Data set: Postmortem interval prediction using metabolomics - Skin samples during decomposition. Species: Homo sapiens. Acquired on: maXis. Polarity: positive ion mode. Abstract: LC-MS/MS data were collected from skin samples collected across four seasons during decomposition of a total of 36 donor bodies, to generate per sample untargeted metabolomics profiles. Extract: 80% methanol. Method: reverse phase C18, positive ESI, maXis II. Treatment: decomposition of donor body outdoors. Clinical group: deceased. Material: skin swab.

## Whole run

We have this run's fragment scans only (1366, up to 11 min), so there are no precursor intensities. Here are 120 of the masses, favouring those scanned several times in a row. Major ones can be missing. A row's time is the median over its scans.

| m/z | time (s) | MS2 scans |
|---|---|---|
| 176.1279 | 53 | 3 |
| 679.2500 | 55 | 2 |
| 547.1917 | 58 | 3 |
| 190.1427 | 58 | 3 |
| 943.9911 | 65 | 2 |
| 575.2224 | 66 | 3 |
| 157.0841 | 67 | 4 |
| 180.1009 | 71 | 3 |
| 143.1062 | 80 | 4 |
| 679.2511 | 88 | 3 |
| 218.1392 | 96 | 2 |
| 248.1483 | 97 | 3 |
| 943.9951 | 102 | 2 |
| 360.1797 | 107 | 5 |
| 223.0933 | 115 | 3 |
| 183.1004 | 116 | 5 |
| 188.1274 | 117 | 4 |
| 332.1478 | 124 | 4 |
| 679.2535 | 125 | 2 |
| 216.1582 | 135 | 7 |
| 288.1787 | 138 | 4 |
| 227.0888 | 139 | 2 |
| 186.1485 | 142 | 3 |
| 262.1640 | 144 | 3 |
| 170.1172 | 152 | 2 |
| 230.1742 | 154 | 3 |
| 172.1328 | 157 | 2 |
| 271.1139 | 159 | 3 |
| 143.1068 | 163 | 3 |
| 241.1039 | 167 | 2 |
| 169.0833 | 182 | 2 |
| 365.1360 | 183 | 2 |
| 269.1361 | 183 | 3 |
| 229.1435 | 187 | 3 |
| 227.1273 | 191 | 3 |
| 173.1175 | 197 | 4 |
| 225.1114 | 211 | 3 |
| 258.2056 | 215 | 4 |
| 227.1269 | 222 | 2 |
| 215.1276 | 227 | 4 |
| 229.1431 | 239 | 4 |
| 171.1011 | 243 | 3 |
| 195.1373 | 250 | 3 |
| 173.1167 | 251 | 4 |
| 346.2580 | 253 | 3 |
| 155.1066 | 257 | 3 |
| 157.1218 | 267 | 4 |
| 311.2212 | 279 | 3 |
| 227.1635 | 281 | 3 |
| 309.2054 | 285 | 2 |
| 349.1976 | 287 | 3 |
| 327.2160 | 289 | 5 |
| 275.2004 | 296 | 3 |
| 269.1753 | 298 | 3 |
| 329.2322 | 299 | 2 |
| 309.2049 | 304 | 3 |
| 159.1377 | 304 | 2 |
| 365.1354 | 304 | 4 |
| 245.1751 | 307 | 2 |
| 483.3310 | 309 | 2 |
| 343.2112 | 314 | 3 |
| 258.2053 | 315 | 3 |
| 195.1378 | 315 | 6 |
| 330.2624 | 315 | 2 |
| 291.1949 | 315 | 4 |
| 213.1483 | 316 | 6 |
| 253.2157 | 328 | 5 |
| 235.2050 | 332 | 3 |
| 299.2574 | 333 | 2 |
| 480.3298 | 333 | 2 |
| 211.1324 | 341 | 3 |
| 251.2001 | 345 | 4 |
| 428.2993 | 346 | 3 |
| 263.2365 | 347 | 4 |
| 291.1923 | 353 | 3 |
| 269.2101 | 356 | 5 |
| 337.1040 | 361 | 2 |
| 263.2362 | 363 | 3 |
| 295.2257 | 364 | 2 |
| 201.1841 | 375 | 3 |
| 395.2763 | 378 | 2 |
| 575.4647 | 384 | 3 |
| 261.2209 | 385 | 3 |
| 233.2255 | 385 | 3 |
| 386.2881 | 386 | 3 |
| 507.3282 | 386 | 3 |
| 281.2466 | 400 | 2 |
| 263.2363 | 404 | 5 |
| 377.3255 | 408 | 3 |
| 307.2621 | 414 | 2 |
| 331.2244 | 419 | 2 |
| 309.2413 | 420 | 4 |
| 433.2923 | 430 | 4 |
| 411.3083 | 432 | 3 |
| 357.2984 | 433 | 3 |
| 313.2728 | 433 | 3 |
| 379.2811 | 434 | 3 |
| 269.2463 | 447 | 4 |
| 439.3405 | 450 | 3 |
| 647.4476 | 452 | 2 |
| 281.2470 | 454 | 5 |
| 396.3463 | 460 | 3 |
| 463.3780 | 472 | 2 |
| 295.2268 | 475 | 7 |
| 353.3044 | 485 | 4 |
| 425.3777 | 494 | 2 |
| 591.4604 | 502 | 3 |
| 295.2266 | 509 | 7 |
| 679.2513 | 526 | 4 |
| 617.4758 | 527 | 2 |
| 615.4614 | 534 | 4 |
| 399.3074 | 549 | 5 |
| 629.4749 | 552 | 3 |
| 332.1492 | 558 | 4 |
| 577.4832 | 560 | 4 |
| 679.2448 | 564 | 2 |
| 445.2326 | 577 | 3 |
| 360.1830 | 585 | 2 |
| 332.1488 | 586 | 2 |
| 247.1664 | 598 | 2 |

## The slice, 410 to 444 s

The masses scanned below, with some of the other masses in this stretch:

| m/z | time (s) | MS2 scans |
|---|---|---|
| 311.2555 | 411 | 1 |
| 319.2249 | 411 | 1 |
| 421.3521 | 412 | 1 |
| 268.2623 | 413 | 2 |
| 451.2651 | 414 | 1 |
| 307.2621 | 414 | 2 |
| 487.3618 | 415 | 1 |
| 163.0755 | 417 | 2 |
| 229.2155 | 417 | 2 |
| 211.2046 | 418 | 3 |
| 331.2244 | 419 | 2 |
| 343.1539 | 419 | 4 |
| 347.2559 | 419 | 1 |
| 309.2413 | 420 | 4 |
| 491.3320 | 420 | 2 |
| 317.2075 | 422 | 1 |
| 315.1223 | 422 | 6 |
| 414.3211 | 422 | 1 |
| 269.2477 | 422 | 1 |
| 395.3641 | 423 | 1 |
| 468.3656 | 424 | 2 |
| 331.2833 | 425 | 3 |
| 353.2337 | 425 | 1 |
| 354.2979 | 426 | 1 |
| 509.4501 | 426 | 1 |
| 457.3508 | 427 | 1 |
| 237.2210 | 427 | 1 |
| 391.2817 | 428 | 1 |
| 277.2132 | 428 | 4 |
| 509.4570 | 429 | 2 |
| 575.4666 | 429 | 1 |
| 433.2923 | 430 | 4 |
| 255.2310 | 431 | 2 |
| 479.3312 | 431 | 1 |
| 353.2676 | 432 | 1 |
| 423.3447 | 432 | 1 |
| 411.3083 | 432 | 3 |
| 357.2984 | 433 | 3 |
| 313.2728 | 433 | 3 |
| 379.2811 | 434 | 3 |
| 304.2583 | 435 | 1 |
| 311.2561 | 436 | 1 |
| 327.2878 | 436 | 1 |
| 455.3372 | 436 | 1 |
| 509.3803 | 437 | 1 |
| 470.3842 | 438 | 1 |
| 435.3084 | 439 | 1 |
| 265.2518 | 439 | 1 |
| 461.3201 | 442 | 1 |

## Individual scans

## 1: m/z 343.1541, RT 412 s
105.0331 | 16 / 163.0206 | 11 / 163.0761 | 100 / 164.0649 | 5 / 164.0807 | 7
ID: [M+H]+ of C20H22O5; best candidate, uncertain: Di(propylene glycol) dibenzoate, CC(COCC(C)OC(=O)c1ccccc1)OC(=O)c1ccccc1. A better scan would help confirm this.
Annotated peaks:
- 163.0761 C10H11O2+ (loss of C10H12O3)
- 105.0331 C7H5O+
Candidates for C20H22O5 [M+H]+, with the chance of each:
- Di(propylene glycol) dibenzoate, CC(COCC(C)OC(=O)c1ccccc1)OC(=O)c1ccccc1 (0.59)
- 2-(2-benzoyloxypropoxy)propyl benzoate, CC(COC(=O)c1ccccc1)OCC(C)OC(=O)c1ccccc1 (0.07)
- 3-(3-benzoyloxypropoxy)propyl benzoate, O=C(OCCCOCCCOC(=O)c1ccccc1)c1ccccc1 (0.04)
- something else (0.30)

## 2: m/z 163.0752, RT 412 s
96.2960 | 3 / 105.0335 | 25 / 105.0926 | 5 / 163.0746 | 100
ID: Ion formula C10H11O2+; adduct and structure open. A better scan would help confirm this.
Annotated peaks:
- 163.0746 precursor
- 105.0335 C7H5O+ (loss of C3H6O)
Candidates, with the chance of each:
- Allyl benzoate, C=CCOC(=O)c1ccccc1 as [M+H]+ (0.21)
- Benzoylacetone, CC(=O)CC(=O)c1ccccc1 as [M+H]+ (0.14)
- 3-hydroxypropyl benzoate, O=C(OCCCO)c1ccccc1 as [M+H-H2O]+ (0.04)
- something else (0.61)

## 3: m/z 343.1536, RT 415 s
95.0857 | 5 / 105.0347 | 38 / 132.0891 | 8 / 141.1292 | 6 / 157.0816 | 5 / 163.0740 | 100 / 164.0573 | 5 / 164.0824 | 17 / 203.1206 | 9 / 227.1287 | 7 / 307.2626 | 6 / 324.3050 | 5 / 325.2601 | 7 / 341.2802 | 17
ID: [M+H]+ of C20H22O5; best candidate, uncertain: Di(propylene glycol) dibenzoate, CC(COCC(C)OC(=O)c1ccccc1)OC(=O)c1ccccc1. Class: Benzene and substituted derivatives.
Annotated peaks:
- 227.1287 C12H19O4+ (loss of C8H4O)
- 163.0740 C10H11O2+ (loss of C10H12O3)
- 141.1292 C9H17O+
- 105.0347 C7H5O+
- 95.0857 C7H11+
Candidates for C20H22O5 [M+H]+, with the chance of each:
- Di(propylene glycol) dibenzoate, CC(COCC(C)OC(=O)c1ccccc1)OC(=O)c1ccccc1 (0.54)
- 3-(3-benzoyloxypropoxy)propyl benzoate, O=C(OCCCOCCCOC(=O)c1ccccc1)c1ccccc1 (0.10)
- 2-(2-benzoyloxypropoxy)propyl benzoate, CC(COC(=O)c1ccccc1)OCC(C)OC(=O)c1ccccc1 (0.08)
- something else (0.28)

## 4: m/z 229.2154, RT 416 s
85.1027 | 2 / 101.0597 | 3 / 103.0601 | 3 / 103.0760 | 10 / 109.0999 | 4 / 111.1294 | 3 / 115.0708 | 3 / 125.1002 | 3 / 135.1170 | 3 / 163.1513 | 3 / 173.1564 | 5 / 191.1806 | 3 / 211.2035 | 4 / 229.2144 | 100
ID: Tentative composition C14H29O2+.

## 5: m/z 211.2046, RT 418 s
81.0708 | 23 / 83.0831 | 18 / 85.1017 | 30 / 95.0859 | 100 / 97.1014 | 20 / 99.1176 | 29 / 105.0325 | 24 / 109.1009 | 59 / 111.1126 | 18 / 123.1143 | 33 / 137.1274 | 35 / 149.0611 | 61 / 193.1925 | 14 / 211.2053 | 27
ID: Ion C14H27O+, likely [M+H-H2O]+ of C14H28O2; structure open. A better scan would help confirm this.
Annotated peaks:
- 211.2053 precursor
- 109.1009 C8H13+ (loss of C6H14O)
- 99.1176 C7H15+ (loss of C7H12O)
- 97.1014 C7H13+ (loss of C7H14O)
- 95.0859 C7H11+ (loss of C7H16O)
- 85.1017 C6H13+ (loss of C8H14O)
- 81.0708 C6H9+ (loss of C8H18O)

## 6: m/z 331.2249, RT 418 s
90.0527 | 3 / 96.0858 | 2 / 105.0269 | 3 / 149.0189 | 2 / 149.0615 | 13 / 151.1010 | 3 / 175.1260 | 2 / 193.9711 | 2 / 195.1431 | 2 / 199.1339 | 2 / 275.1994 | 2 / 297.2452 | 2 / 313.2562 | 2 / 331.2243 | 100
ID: Tentative composition C19H32NaO3+. This ion alone may not settle the call.

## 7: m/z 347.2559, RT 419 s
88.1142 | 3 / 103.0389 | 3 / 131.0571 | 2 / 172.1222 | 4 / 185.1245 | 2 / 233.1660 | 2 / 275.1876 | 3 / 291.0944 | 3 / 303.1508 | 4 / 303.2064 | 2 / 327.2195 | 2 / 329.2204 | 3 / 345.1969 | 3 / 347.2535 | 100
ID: Tentative composition C20H36NaO3+. This ion alone may not settle the call.

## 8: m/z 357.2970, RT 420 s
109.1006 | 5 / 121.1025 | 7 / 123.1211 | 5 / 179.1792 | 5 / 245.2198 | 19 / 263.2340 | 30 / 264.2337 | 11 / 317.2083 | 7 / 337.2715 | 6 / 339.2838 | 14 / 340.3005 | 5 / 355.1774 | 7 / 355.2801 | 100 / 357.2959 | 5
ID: Ion formula C21H41O4+; adduct and structure open. A better scan would help confirm this. Some main peaks are unassigned, so the spectrum may be mixed.

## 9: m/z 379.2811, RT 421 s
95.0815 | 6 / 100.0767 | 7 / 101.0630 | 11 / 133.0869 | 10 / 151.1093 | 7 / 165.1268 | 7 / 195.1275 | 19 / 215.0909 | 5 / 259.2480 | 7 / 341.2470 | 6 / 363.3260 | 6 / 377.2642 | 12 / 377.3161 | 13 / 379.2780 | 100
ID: Ion formula C21H40NaO4+; adduct and structure open. This ion alone may not settle the call.

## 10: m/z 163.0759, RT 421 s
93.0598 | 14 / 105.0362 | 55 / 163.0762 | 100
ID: Ion formula C10H11O2+; adduct and structure open. A better scan would help confirm this.

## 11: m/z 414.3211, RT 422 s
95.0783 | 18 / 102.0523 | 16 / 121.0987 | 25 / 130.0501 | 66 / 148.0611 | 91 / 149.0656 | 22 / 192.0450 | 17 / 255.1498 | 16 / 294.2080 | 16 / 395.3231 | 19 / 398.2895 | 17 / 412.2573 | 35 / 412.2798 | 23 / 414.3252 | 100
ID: Tentative composition C23H44NO5+.

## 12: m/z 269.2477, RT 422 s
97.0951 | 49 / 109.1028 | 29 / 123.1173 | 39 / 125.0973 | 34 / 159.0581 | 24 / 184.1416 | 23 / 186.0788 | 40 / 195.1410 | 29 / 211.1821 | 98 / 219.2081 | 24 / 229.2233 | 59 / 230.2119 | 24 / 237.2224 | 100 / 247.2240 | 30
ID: Tentative composition C17H33O2+. A better scan would help confirm this. Some main peaks are unassigned, so the spectrum may be mixed.

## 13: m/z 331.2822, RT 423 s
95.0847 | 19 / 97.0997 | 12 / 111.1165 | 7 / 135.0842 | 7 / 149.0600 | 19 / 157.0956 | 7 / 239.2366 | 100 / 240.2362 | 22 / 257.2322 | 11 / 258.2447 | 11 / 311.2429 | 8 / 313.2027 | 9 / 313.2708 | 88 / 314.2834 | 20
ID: Ion C19H39O4+, likely [M+H]+ of C19H38O4; structure open.
Annotated peaks:
- 313.2708 C19H37O3+ (loss of H2O)
- 239.2366 C16H31O+ (loss of C3H8O3)
- 111.1165 C8H15+
- 97.0997 C7H13+
- 95.0847 C7H11+

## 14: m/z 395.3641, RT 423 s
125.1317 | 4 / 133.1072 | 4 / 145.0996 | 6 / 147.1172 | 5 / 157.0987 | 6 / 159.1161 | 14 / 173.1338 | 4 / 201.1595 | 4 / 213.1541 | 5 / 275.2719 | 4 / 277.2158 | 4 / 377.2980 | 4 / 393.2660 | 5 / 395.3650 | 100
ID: Tentative composition C29H47+. A better scan would help confirm this.

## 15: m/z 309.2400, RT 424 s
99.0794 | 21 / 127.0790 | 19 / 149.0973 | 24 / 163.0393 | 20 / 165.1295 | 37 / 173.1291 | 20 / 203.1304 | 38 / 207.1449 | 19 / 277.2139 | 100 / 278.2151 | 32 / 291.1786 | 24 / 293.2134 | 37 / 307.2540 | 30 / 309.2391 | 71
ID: Tentative composition C19H33O3+. A better scan would help confirm this. Some main peaks are unassigned, so the spectrum may be mixed.

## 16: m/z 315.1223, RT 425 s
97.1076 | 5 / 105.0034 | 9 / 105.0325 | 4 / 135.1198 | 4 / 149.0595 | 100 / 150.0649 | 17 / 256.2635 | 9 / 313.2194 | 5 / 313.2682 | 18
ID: Tentative composition C18H19O5+.
Annotated peaks:
- 149.0595 C9H9O2+ (loss of C9H10O3)
- 105.0325 C7H5O+
Candidates for C18H18O5 [M+H]+, with the chance of each:
- Diethylene glycol dibenzoate, O=C(OCCOCCOC(=O)c1ccccc1)c1ccccc1 (0.43)
- something else (0.57)

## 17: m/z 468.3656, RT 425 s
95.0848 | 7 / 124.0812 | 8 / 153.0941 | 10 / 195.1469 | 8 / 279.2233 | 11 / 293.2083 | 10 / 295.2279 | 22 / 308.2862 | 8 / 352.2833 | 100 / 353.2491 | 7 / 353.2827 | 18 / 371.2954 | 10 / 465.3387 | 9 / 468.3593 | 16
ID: Tentative composition C27H50NO5+.
Annotated peaks:
- 371.2954 C25H39O2+
- 353.2827 C25H37O+
- 352.2833 C21H38NO3+ (loss of C6H12O2)
- 295.2279 C18H31O3+ (loss of C9H19NO2)
- 293.2083 C18H29O3+ (loss of C9H21NO2)
- 95.0848 C7H11+

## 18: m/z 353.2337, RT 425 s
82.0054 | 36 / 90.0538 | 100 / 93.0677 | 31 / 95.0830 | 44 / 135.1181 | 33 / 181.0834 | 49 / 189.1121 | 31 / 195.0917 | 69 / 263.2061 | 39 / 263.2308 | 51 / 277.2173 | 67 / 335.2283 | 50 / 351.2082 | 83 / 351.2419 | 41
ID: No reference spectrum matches. No formula scored well. By mass alone: 135.1181 C10H15+, 90.0538 C3H8NO2+.

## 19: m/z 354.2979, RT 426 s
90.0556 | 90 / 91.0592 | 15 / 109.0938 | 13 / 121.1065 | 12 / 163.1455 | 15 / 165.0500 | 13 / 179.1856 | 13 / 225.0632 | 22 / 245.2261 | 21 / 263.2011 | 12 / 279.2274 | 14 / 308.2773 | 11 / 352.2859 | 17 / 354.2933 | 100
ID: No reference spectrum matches. No formula scored well. By mass alone: 90.0556 C3H8NO2+.

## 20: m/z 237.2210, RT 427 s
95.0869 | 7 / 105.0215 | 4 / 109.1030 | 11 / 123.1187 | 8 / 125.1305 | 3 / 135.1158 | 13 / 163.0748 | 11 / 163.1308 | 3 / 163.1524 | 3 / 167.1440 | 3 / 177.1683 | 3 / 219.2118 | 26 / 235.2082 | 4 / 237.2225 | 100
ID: Ion C16H29O+, likely [M+H]+ of C16H28O; structure open.
Annotated peaks:
- 237.2225 precursor
- 219.2118 C16H27+ (loss of H2O)
- 167.1440 C11H19O+ (loss of C5H10)
- 135.1158 C10H15+ (loss of C6H14O)
- 109.1030 C8H13+ (loss of C8H16O)
- 95.0869 C7H11+ (loss of C9H18O)
Candidates for C16H28O [M+H]+, with the chance of each:
- Ambroxide, CC1(C)CCCC2(C)C1CCC1(C)OCCC12 (0.16)
- something else (0.84)

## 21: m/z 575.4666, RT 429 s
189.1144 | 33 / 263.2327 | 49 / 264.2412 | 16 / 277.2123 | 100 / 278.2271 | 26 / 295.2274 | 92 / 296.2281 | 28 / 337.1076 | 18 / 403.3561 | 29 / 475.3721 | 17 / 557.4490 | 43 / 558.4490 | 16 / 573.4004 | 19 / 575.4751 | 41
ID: Tentative composition C36H63O5+. A better scan would help confirm this.

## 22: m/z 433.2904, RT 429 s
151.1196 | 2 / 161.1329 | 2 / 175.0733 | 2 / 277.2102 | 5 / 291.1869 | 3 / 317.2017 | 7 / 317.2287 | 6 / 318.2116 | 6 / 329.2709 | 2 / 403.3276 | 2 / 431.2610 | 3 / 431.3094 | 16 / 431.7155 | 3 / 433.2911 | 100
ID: Tentative composition C24H42NaO5+. This ion alone may not settle the call.

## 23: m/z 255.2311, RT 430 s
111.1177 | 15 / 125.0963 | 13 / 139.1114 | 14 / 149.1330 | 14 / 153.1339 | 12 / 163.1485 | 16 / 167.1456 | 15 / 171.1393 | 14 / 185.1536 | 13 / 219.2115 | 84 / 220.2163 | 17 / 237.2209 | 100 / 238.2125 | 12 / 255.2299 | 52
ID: Ion formula C16H31O2+; adduct and structure open.
Annotated peaks:
- 255.2299 precursor
- 237.2209 C16H29O+ (loss of H2O)
- 219.2115 C16H27+ (loss of 2 H2O)
- 185.1536 C11H21O2+ (loss of C5H10)
- 171.1393 C10H19O2+ (loss of C6H12)
- 139.1114 C9H15O+ (loss of C7H16O)
- 125.0963 C8H13O+ (loss of C8H18O)
- 111.1177 C8H15+ (loss of C8H16O2)

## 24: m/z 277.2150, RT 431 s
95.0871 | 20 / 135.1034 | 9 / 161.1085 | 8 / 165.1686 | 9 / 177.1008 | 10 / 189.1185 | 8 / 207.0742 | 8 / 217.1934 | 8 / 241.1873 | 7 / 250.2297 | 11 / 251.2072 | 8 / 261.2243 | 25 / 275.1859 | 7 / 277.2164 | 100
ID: Tentative composition C18H29O2+. A better scan would help confirm this.

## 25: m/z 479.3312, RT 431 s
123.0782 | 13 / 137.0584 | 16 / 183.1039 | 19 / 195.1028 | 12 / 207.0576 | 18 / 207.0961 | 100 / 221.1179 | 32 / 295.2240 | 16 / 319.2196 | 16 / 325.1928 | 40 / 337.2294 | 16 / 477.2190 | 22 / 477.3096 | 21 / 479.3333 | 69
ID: Tentative composition C26H48NaO6+. A better scan would help confirm this. Some main peaks are unassigned, so the spectrum may be mixed.

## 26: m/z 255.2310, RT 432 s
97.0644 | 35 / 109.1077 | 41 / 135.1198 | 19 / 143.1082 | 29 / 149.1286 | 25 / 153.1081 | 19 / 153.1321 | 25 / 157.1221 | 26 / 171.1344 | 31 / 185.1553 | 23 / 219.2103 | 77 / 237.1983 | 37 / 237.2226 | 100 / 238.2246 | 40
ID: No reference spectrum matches. No formula scored well. Mass differences fit H2O to 237.2226, 2 H2O to 219.2103. By mass alone: 143.1082 C8H15O2+.

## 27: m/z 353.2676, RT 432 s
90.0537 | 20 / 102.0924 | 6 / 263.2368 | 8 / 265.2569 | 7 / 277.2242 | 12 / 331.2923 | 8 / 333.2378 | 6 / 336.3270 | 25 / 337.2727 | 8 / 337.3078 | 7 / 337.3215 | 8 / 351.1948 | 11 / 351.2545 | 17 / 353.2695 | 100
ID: Ion formula C19H38NaO4+; adduct and structure open. This ion alone may not settle the call.

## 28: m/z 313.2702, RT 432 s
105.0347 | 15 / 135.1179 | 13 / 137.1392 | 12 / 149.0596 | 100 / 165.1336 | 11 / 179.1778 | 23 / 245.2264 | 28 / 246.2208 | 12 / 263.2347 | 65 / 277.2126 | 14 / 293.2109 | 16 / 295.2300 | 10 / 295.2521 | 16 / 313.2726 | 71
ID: Tentative composition C19H37O3+. A better scan would help confirm this.

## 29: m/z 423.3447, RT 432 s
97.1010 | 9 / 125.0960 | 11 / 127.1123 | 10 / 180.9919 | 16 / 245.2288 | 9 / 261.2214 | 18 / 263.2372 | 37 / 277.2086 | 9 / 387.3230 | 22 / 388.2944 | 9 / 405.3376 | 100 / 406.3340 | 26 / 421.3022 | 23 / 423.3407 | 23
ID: Tentative composition C26H47O4+.
Annotated peaks:
- 405.3376 C26H45O3+ (loss of H2O)
- 387.3230 C26H43O2+ (loss of 2 H2O)
- 263.2372 C18H31O+ (loss of C8H16O3)
- 261.2214 C18H29O+ (loss of C8H18O3)
- 245.2288 C18H29+ (loss of C8H18O4)
- 127.1123 C8H15O+
- 125.0960 C8H13O+
- 97.1010 C7H13+

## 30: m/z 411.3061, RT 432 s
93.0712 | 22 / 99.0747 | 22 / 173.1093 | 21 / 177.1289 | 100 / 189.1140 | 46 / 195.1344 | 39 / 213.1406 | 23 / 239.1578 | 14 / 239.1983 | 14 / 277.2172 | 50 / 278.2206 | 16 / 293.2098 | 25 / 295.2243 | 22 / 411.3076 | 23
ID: Tentative composition C24H43O5+. A better scan would help confirm this.
Annotated peaks:
- 411.3076 precursor
- 295.2243 C18H31O3+ (loss of C6H12O2)
- 293.2098 C18H29O3+ (loss of C6H14O2)
- 277.2172 C18H29O2+ (loss of C6H14O3)
- 239.1983 C15H27O2+ (loss of C9H16O3)
- 189.1140 C9H17O4+
- 177.1289 C12H17O+
- 93.0712 C7H9+

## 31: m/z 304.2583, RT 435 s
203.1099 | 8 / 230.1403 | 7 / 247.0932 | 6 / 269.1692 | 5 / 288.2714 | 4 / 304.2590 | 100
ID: Ion formula C18H35NNaO+; adduct and structure open. This ion alone may not settle the call.

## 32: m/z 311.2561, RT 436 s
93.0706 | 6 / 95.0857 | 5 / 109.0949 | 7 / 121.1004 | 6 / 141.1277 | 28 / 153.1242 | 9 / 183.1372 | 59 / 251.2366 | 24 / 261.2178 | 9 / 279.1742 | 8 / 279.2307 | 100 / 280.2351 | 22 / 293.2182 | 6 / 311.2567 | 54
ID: Tentative composition C19H35O3+.
Annotated peaks:
- 311.2567 precursor
- 279.2307 C18H31O2+ (loss of CH4O)
- 251.2366 C17H31O+ (loss of C2H4O2)
- 183.1372 C11H19O2+ (loss of C8H16O)
- 141.1277 C9H17O+ (loss of C10H18O2)
- 121.1004 C9H13+ (loss of C10H22O3)
- 95.0857 C7H11+
- 93.0706 C7H9+
Candidates for C19H34O3 [M+H]+, with the chance of each:
- 3-oxo-2-pentylcyclopentane-1-octanoic acid methyl ester, CCCCCC1C(=O)CCC1CCCCCCCC(=O)OC (0.08)
- methyl 6-(2-hexyl-6-oxocyclohexyl)hexanoate, CCCCCCC1CCCC(=O)C1CCCCCC(=O)OC (0.03)
- something else (0.89)

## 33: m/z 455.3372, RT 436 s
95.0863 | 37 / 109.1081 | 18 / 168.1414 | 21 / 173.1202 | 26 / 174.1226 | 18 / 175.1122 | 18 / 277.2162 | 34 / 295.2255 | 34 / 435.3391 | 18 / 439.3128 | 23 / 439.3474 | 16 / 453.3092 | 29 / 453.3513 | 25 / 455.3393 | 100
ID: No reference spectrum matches. No formula scored well. By mass alone: 95.0863 C7H11+.

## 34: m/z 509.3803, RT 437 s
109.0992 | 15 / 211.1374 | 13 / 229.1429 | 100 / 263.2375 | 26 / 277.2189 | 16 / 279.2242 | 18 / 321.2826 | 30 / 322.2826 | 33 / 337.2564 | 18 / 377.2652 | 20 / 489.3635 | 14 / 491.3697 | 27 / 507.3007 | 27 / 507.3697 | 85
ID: Ion formula C30H53O6+; adduct and structure open. A better scan would help confirm this.

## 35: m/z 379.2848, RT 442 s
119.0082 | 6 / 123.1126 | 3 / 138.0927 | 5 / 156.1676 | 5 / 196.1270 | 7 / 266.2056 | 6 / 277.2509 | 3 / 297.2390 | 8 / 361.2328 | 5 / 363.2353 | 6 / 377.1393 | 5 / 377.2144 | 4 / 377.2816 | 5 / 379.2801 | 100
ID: Tentative composition C21H40NaO4+. This ion alone may not settle the call.

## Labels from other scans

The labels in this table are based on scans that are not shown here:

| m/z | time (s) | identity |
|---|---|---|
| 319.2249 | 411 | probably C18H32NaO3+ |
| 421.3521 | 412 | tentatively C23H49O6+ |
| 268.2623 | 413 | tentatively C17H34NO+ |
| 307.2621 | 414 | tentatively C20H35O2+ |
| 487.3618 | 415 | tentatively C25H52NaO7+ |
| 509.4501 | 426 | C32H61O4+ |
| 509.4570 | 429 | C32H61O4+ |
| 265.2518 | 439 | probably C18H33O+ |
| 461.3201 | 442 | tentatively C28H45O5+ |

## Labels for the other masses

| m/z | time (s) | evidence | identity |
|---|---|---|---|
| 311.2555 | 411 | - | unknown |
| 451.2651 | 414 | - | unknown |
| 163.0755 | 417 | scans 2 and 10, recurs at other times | probably C10H11O2+ (perhaps background, or a peak's tail) |
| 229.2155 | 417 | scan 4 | tentatively C14H29O2+ |
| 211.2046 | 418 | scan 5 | probably C14H28O2 [M+H-H2O]+ |
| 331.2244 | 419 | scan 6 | tentatively C19H32NaO3+ |
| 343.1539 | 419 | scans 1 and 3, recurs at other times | tentatively Di(propylene glycol) dibenzoate, C20H22O5 [M+H]+, usually a lab contaminant (perhaps background, or a peak's tail) |
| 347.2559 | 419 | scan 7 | tentatively C20H36NaO3+ |
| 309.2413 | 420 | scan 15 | tentatively C19H33O3+ (the spectrum may be mixed) |
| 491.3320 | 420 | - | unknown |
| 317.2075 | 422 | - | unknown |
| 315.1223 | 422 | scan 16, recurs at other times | tentatively C18H19O5+ (perhaps background, or a peak's tail) |
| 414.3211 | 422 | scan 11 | tentatively C23H44NO5+ |
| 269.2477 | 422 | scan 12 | tentatively C17H33O2+ (the spectrum may be mixed) |
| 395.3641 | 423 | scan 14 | tentatively C29H47+ |
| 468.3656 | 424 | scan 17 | tentatively C27H50NO5+ |
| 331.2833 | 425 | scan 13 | probably C19H38O4 [M+H]+ |
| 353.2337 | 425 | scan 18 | unknown |
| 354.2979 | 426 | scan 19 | unknown |
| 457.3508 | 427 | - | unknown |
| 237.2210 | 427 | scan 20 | probably C16H28O [M+H]+ |
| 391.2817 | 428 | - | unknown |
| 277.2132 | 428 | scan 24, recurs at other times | tentatively C18H29O2+ (perhaps background, or a peak's tail) |
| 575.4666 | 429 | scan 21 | tentatively C36H63O5+ |
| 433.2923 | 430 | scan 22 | tentatively C24H42NaO5+ |
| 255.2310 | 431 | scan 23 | C16H31O2+ |
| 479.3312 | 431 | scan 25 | tentatively C26H48NaO6+ (the spectrum may be mixed) |
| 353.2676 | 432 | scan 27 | probably C19H38NaO4+ |
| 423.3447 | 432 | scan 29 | tentatively C26H47O4+ |
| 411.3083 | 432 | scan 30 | tentatively C24H43O5+ |
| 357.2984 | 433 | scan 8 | probably C21H41O4+ (the spectrum may be mixed) |
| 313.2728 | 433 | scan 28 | tentatively C19H37O3+ |
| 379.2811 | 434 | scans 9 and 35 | probably C21H40NaO4+ |
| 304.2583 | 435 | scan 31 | probably C18H35NNaO+ |
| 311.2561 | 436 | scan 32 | tentatively C19H35O3+ |
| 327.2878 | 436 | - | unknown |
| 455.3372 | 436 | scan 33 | unknown |
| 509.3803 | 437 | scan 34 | probably C30H53O6+ |
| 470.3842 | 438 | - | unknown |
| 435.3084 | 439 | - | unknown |